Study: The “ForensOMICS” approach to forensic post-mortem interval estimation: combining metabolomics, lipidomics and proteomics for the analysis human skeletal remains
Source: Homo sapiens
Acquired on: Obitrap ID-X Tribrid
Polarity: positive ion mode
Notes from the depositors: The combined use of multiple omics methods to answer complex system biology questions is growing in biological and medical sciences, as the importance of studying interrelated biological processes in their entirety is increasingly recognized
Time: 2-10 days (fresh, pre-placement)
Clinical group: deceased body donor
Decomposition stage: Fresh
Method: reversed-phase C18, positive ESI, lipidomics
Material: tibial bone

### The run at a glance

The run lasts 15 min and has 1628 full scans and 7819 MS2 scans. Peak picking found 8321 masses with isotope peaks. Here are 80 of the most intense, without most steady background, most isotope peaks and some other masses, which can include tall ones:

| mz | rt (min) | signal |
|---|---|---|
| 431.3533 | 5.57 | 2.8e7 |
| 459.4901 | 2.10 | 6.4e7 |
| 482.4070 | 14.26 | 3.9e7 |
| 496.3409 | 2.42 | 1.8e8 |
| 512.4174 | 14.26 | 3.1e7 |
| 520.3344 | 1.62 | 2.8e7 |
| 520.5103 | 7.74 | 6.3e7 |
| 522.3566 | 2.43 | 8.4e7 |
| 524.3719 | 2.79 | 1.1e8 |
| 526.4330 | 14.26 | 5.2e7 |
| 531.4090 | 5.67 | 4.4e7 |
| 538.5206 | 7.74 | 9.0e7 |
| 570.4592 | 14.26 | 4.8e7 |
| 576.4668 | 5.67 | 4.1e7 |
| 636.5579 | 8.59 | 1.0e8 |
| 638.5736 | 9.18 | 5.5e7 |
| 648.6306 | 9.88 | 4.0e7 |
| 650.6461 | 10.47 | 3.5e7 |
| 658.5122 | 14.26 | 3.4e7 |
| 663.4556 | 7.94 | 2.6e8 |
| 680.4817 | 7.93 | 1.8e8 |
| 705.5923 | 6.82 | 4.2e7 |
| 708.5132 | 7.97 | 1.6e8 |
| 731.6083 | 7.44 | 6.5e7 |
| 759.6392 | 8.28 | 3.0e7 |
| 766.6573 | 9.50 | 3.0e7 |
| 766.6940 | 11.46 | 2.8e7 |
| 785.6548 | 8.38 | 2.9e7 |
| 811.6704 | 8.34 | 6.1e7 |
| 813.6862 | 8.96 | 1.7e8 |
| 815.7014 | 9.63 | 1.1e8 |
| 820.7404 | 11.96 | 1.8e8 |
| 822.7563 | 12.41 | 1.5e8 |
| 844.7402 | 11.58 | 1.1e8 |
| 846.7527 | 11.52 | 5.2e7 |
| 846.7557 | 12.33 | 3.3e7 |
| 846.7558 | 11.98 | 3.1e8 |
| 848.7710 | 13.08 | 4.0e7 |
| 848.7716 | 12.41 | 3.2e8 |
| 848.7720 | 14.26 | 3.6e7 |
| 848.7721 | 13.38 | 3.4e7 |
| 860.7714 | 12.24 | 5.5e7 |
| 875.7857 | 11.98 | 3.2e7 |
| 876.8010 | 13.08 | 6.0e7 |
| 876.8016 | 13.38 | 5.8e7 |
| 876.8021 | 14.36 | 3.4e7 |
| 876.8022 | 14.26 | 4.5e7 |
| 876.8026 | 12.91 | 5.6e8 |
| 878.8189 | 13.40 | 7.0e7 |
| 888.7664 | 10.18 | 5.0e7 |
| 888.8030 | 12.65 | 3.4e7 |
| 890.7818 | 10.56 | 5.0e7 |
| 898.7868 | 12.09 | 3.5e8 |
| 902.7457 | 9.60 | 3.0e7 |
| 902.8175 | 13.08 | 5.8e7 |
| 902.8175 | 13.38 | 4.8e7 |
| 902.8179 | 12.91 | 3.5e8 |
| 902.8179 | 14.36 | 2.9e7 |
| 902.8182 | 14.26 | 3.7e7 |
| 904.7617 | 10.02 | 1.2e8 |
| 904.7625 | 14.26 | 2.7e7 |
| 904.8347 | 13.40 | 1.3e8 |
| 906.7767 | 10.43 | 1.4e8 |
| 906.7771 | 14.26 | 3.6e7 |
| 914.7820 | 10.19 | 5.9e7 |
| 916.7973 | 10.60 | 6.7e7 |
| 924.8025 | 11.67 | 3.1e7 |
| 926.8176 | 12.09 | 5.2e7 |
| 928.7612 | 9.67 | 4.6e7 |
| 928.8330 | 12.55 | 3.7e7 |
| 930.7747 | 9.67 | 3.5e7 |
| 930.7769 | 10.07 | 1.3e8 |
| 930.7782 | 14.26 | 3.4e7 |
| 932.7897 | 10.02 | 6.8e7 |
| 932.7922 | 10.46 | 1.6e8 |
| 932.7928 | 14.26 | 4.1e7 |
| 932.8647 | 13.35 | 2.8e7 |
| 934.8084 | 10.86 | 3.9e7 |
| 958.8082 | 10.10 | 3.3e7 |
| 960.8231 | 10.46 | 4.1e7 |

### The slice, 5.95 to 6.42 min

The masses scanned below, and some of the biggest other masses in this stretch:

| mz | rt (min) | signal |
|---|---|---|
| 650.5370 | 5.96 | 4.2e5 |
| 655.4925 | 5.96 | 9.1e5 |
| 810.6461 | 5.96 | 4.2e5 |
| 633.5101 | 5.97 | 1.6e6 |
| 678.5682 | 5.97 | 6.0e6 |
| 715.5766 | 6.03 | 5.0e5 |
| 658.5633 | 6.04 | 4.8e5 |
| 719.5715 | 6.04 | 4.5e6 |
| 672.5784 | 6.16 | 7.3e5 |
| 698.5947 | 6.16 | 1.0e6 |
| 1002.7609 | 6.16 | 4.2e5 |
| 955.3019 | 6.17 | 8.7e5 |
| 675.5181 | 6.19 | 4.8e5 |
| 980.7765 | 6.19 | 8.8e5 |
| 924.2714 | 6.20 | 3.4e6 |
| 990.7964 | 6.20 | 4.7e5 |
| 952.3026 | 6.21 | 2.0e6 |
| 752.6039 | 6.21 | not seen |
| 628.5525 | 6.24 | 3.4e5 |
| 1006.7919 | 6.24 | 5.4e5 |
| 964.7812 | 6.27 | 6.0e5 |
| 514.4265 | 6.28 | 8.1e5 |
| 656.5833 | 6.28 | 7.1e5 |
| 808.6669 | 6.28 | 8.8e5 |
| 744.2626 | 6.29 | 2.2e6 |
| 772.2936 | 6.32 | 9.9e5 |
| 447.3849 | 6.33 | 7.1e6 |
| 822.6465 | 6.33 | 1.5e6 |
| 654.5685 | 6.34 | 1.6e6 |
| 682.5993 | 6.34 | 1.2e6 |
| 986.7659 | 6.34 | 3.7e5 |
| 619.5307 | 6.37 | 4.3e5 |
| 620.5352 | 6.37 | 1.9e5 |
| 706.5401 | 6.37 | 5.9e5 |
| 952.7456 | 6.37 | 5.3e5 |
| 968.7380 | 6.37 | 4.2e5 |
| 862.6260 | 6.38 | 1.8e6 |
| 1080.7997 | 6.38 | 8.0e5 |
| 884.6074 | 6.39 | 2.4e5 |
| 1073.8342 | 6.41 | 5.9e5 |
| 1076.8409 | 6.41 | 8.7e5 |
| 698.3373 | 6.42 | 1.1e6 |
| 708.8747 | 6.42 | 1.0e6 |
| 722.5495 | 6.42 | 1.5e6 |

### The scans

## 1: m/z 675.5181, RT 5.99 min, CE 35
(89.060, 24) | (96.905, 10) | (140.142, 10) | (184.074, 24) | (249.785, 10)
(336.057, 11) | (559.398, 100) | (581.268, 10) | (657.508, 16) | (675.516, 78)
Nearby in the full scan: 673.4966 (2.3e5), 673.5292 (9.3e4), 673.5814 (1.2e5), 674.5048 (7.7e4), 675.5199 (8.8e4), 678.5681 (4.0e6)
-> Best ion formula, uncertain: C39H72NaO7+.

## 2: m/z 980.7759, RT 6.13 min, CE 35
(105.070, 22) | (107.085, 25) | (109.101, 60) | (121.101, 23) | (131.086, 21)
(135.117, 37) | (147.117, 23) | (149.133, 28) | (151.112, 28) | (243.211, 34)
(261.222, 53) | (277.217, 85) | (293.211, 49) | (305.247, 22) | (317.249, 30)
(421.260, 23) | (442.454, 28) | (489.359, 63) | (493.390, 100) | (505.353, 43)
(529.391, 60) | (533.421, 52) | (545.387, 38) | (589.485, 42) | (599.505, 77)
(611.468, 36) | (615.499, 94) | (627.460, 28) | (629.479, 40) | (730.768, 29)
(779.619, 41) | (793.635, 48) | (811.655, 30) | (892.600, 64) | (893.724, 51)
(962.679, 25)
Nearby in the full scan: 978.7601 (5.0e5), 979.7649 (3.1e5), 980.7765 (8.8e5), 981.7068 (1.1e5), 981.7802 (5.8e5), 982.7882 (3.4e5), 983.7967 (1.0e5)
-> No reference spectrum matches. Formula: undetermined. By mass alone: 151.112 C10H15O+, 149.133 C11H17+, 135.117 C10H15+, 109.101 C8H13+, 107.085 C8H11+.

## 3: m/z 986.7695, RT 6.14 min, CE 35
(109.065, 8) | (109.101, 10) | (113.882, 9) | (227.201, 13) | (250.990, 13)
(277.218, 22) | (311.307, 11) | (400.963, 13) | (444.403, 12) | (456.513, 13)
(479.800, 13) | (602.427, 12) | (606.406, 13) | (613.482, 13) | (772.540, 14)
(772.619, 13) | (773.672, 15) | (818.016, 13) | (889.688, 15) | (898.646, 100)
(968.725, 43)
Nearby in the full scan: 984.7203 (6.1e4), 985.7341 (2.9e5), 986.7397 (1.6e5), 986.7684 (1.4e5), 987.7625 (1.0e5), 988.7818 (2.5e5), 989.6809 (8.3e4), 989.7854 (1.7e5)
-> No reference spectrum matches. Formula: undetermined. By mass alone: 109.101 C8H13+, 109.065 C7H9O+. The spectrum may be mixed.

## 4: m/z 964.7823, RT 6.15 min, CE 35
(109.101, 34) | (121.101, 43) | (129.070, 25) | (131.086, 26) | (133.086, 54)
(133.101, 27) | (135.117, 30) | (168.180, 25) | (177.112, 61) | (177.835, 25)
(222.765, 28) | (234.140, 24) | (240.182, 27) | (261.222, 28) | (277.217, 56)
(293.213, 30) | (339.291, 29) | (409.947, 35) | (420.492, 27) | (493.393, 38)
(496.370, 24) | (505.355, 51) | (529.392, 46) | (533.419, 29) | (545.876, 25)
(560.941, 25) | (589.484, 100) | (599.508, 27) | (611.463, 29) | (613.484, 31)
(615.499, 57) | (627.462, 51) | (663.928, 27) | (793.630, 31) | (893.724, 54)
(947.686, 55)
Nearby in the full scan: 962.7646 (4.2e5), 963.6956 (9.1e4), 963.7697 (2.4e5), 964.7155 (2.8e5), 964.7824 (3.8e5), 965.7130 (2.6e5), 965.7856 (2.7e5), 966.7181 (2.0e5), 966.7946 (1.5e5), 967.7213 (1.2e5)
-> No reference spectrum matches. Formula: undetermined. By mass alone: 135.117 C10H15+, 131.086 C10H11+, 129.070 C10H9+, 121.101 C9H13+, 109.101 C8H13+.

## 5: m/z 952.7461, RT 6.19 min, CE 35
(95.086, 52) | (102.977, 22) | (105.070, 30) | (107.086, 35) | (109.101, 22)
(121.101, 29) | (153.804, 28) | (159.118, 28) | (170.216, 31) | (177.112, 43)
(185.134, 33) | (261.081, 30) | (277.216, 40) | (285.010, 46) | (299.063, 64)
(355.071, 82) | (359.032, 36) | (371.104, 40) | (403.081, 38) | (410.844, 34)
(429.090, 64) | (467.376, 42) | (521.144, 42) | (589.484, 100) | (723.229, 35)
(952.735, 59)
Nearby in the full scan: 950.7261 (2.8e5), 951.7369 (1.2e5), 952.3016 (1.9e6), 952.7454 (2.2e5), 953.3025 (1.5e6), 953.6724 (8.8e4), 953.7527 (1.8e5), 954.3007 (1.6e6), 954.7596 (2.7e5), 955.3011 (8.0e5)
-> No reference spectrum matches. Formula: undetermined. By mass alone: 121.101 C9H13+, 109.101 C8H13+, 107.086 C8H11+, 105.070 C8H9+, 95.086 C7H11+. The spectrum may be mixed.

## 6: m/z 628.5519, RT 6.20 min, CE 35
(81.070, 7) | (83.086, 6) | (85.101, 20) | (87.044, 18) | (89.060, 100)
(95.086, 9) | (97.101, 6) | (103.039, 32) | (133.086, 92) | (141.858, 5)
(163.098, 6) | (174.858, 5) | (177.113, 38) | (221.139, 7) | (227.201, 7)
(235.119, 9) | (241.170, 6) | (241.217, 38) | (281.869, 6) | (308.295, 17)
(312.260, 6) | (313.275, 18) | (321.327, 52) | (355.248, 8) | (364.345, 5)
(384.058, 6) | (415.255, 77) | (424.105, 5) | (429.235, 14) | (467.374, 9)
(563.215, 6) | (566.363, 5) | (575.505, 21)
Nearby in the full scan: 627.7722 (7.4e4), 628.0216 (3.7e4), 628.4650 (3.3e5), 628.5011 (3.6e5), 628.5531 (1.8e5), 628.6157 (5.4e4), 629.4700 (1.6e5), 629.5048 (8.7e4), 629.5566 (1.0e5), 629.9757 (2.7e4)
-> Best ion formula, uncertain: C37H74NO6+. The spectrum may be mixed.

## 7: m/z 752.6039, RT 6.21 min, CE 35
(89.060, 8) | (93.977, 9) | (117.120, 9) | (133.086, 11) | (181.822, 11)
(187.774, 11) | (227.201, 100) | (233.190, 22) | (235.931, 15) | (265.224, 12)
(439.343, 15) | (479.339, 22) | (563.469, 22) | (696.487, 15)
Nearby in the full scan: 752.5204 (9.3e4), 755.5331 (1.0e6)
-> Best ion formula, uncertain: C44H82NO8+.

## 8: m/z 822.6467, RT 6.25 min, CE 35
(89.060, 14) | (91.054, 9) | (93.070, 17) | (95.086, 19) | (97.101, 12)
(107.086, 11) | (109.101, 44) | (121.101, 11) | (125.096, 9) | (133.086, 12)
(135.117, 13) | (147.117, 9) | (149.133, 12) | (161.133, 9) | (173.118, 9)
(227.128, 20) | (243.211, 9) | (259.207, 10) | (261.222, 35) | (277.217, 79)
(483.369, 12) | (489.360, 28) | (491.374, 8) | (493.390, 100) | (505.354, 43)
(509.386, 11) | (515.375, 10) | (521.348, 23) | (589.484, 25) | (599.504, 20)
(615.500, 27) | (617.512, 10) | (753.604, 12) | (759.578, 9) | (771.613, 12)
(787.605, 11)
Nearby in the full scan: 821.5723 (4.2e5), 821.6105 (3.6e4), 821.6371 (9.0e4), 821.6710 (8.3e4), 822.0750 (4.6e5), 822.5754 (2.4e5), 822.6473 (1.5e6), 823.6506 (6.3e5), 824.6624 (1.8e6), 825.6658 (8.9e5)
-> Assigned ions: 505.354 C30H49O6+, 493.390 C30H53O5+, 277.217 C18H29O2+, 109.101 C8H13+. Best ion formula, uncertain: C48H88NO9+.

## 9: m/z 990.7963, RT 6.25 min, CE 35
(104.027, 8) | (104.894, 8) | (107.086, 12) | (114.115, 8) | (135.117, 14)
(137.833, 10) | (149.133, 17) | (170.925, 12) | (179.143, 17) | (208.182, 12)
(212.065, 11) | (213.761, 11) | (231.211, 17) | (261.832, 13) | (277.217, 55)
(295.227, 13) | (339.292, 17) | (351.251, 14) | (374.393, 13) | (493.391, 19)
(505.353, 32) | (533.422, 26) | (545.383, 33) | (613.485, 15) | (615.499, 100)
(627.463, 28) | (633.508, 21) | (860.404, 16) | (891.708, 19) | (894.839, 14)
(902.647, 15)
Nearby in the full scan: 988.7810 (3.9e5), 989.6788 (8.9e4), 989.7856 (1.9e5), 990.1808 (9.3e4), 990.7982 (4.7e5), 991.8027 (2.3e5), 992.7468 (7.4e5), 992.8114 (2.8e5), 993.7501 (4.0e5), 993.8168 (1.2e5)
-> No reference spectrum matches. Formula: undetermined. By mass alone: 149.133 C11H17+, 135.117 C10H15+, 107.086 C8H11+.

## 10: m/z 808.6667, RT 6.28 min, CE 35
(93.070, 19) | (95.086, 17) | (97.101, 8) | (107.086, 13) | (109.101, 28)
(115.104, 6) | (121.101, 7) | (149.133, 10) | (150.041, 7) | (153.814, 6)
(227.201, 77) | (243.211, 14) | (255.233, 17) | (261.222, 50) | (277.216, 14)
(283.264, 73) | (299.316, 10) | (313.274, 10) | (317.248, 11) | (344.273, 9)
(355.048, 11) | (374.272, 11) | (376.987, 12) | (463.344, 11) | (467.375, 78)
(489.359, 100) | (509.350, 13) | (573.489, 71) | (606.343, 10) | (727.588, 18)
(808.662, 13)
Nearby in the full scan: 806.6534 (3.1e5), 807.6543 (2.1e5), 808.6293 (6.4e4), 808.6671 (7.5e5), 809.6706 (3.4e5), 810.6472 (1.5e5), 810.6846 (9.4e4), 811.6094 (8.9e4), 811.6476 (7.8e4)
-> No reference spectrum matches. Formula: undetermined. By mass alone: 149.133 C11H17+, 109.101 C8H13+, 107.086 C8H11+, 95.086 C7H11+, 93.070 C7H9+.

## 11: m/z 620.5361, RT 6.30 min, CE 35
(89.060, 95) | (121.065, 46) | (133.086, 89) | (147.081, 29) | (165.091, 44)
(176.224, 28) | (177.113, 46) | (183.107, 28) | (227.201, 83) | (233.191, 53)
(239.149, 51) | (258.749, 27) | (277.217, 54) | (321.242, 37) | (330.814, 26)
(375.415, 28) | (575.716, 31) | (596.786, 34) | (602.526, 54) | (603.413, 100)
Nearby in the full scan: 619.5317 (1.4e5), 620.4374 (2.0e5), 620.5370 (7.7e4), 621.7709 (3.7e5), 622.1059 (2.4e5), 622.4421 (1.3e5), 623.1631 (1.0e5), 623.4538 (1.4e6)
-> Best ion formula, uncertain: C39H71O5+. The selected precursor is its M+1 isotope peak. The spectrum may be mixed.

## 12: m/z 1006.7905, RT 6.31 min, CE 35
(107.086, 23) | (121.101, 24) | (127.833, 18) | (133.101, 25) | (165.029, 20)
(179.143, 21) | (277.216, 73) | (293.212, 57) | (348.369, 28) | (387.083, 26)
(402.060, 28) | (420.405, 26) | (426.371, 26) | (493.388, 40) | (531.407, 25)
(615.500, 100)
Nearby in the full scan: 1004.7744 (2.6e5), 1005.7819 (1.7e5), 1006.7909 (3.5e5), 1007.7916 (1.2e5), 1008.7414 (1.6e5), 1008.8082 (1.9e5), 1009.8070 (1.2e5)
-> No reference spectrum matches. Formula: undetermined. By mass alone: 121.101 C9H13+, 107.086 C8H11+.

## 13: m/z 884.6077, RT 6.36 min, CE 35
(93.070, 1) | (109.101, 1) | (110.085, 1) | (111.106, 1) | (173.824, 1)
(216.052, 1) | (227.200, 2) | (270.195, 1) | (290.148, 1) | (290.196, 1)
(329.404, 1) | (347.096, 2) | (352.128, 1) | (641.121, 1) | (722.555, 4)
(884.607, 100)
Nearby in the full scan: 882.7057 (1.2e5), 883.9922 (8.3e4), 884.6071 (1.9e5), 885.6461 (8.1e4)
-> Best ion formula, uncertain: C46H87NNaO13+. A better scan would help confirm this.

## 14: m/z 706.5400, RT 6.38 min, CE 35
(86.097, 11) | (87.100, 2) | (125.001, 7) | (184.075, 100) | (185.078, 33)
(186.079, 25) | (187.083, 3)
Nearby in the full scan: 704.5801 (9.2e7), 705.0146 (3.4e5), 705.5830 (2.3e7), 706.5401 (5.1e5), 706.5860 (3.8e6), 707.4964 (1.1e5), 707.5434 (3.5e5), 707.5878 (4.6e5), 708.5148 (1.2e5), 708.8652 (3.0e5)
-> Likely the lipid PC 30:0 (C38H76NO8P, [M+H]+). A better scan would help confirm this. The spectrum may be mixed.

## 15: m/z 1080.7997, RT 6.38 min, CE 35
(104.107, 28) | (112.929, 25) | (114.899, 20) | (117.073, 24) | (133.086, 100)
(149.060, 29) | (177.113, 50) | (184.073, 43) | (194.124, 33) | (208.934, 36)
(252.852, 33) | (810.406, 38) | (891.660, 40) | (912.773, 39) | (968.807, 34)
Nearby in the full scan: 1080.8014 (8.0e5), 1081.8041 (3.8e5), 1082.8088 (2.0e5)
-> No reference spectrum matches. Formula: undetermined. By mass alone: 104.107 C5H14NO+. Often a marker: 104.107 (choline); isomers are possible.

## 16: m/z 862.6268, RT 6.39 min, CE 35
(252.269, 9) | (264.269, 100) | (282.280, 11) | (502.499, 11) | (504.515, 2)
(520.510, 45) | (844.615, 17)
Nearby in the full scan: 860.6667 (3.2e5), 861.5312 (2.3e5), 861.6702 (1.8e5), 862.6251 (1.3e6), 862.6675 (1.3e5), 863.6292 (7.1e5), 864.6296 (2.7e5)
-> Assigned ions: 844.615 C46H86NO12+, 520.510 C34H66NO2+, 282.280 C18H36NO+, 264.269 C18H34N+. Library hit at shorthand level: Hex2Cer 18:1;O2/16:0 | C46H87NO13 | [M+H]+. Double-bond positions are not determined.

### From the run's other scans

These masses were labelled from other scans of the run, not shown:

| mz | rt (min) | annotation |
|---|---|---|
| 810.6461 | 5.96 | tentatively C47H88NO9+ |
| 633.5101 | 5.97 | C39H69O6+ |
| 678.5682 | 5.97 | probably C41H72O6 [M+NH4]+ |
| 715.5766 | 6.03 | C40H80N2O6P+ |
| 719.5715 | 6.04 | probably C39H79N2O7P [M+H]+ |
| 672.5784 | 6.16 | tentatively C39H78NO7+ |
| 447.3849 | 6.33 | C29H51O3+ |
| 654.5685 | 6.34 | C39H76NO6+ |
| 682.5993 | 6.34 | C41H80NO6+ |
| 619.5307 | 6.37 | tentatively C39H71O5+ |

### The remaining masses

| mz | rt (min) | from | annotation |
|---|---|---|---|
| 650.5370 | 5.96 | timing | probably [M+NH4]+ of the molecule that gives 633.5101 (C39H68O6) |
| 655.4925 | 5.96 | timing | probably [M+Na]+ of the molecule that gives 633.5101 (C39H68O6) |
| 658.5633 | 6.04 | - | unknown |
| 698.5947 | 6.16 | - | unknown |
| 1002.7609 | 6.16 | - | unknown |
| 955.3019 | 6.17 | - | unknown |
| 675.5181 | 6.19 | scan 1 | tentatively C39H72NaO7+ |
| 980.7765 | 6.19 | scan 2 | unknown |
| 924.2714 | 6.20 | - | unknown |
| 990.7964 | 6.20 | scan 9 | unknown |
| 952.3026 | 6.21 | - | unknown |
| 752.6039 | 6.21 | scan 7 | tentatively C44H82NO8+ (not in the survey scan, so doubtful) |
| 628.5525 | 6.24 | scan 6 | tentatively C37H74NO6+ (the spectrum may be mixed) |
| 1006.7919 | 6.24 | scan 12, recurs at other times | unknown (perhaps background, or a peak's tail) |
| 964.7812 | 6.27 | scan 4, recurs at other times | unknown (perhaps background, or a peak's tail) |
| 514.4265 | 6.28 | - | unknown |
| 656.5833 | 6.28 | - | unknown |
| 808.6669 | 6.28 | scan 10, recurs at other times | unknown (perhaps background, or a peak's tail) |
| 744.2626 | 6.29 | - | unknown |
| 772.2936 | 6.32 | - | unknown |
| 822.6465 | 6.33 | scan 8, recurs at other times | tentatively C48H88NO9+ (perhaps background, or a peak's tail) |
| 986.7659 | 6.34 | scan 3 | unknown |
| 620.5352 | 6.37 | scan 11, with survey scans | probably an isotope peak of 619.5307 |
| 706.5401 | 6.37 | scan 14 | likely PC 30:0, C38H76NO8P [M+H]+ (the spectrum may be mixed) |
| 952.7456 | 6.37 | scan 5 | unknown |
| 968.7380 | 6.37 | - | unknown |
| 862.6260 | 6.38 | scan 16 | putatively Hex2Cer 18:1;O2/16:0, C46H87NO13 [M+H]+ |
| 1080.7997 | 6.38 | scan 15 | unknown |
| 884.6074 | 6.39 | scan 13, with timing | probably [M+Na]+ of the molecule that gives 862.6260 (putatively Hex2Cer 18:1;O2/16:0) |
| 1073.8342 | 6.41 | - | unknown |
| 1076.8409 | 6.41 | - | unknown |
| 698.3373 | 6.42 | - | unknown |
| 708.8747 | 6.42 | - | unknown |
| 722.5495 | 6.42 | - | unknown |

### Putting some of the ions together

- At 5.97 min, 3 masses probably come from one molecule, C39H68O6: 633.5101 [M+H]+, 655.4925 [M+Na]+ and 650.5370 [M+NH4]+.
- At 6.38 min, 2 masses probably come from one molecule, putatively Hex2Cer 18:1;O2/16:0 (C46H87NO13): 862.6260 [M+H]+ and 884.6074 [M+Na]+.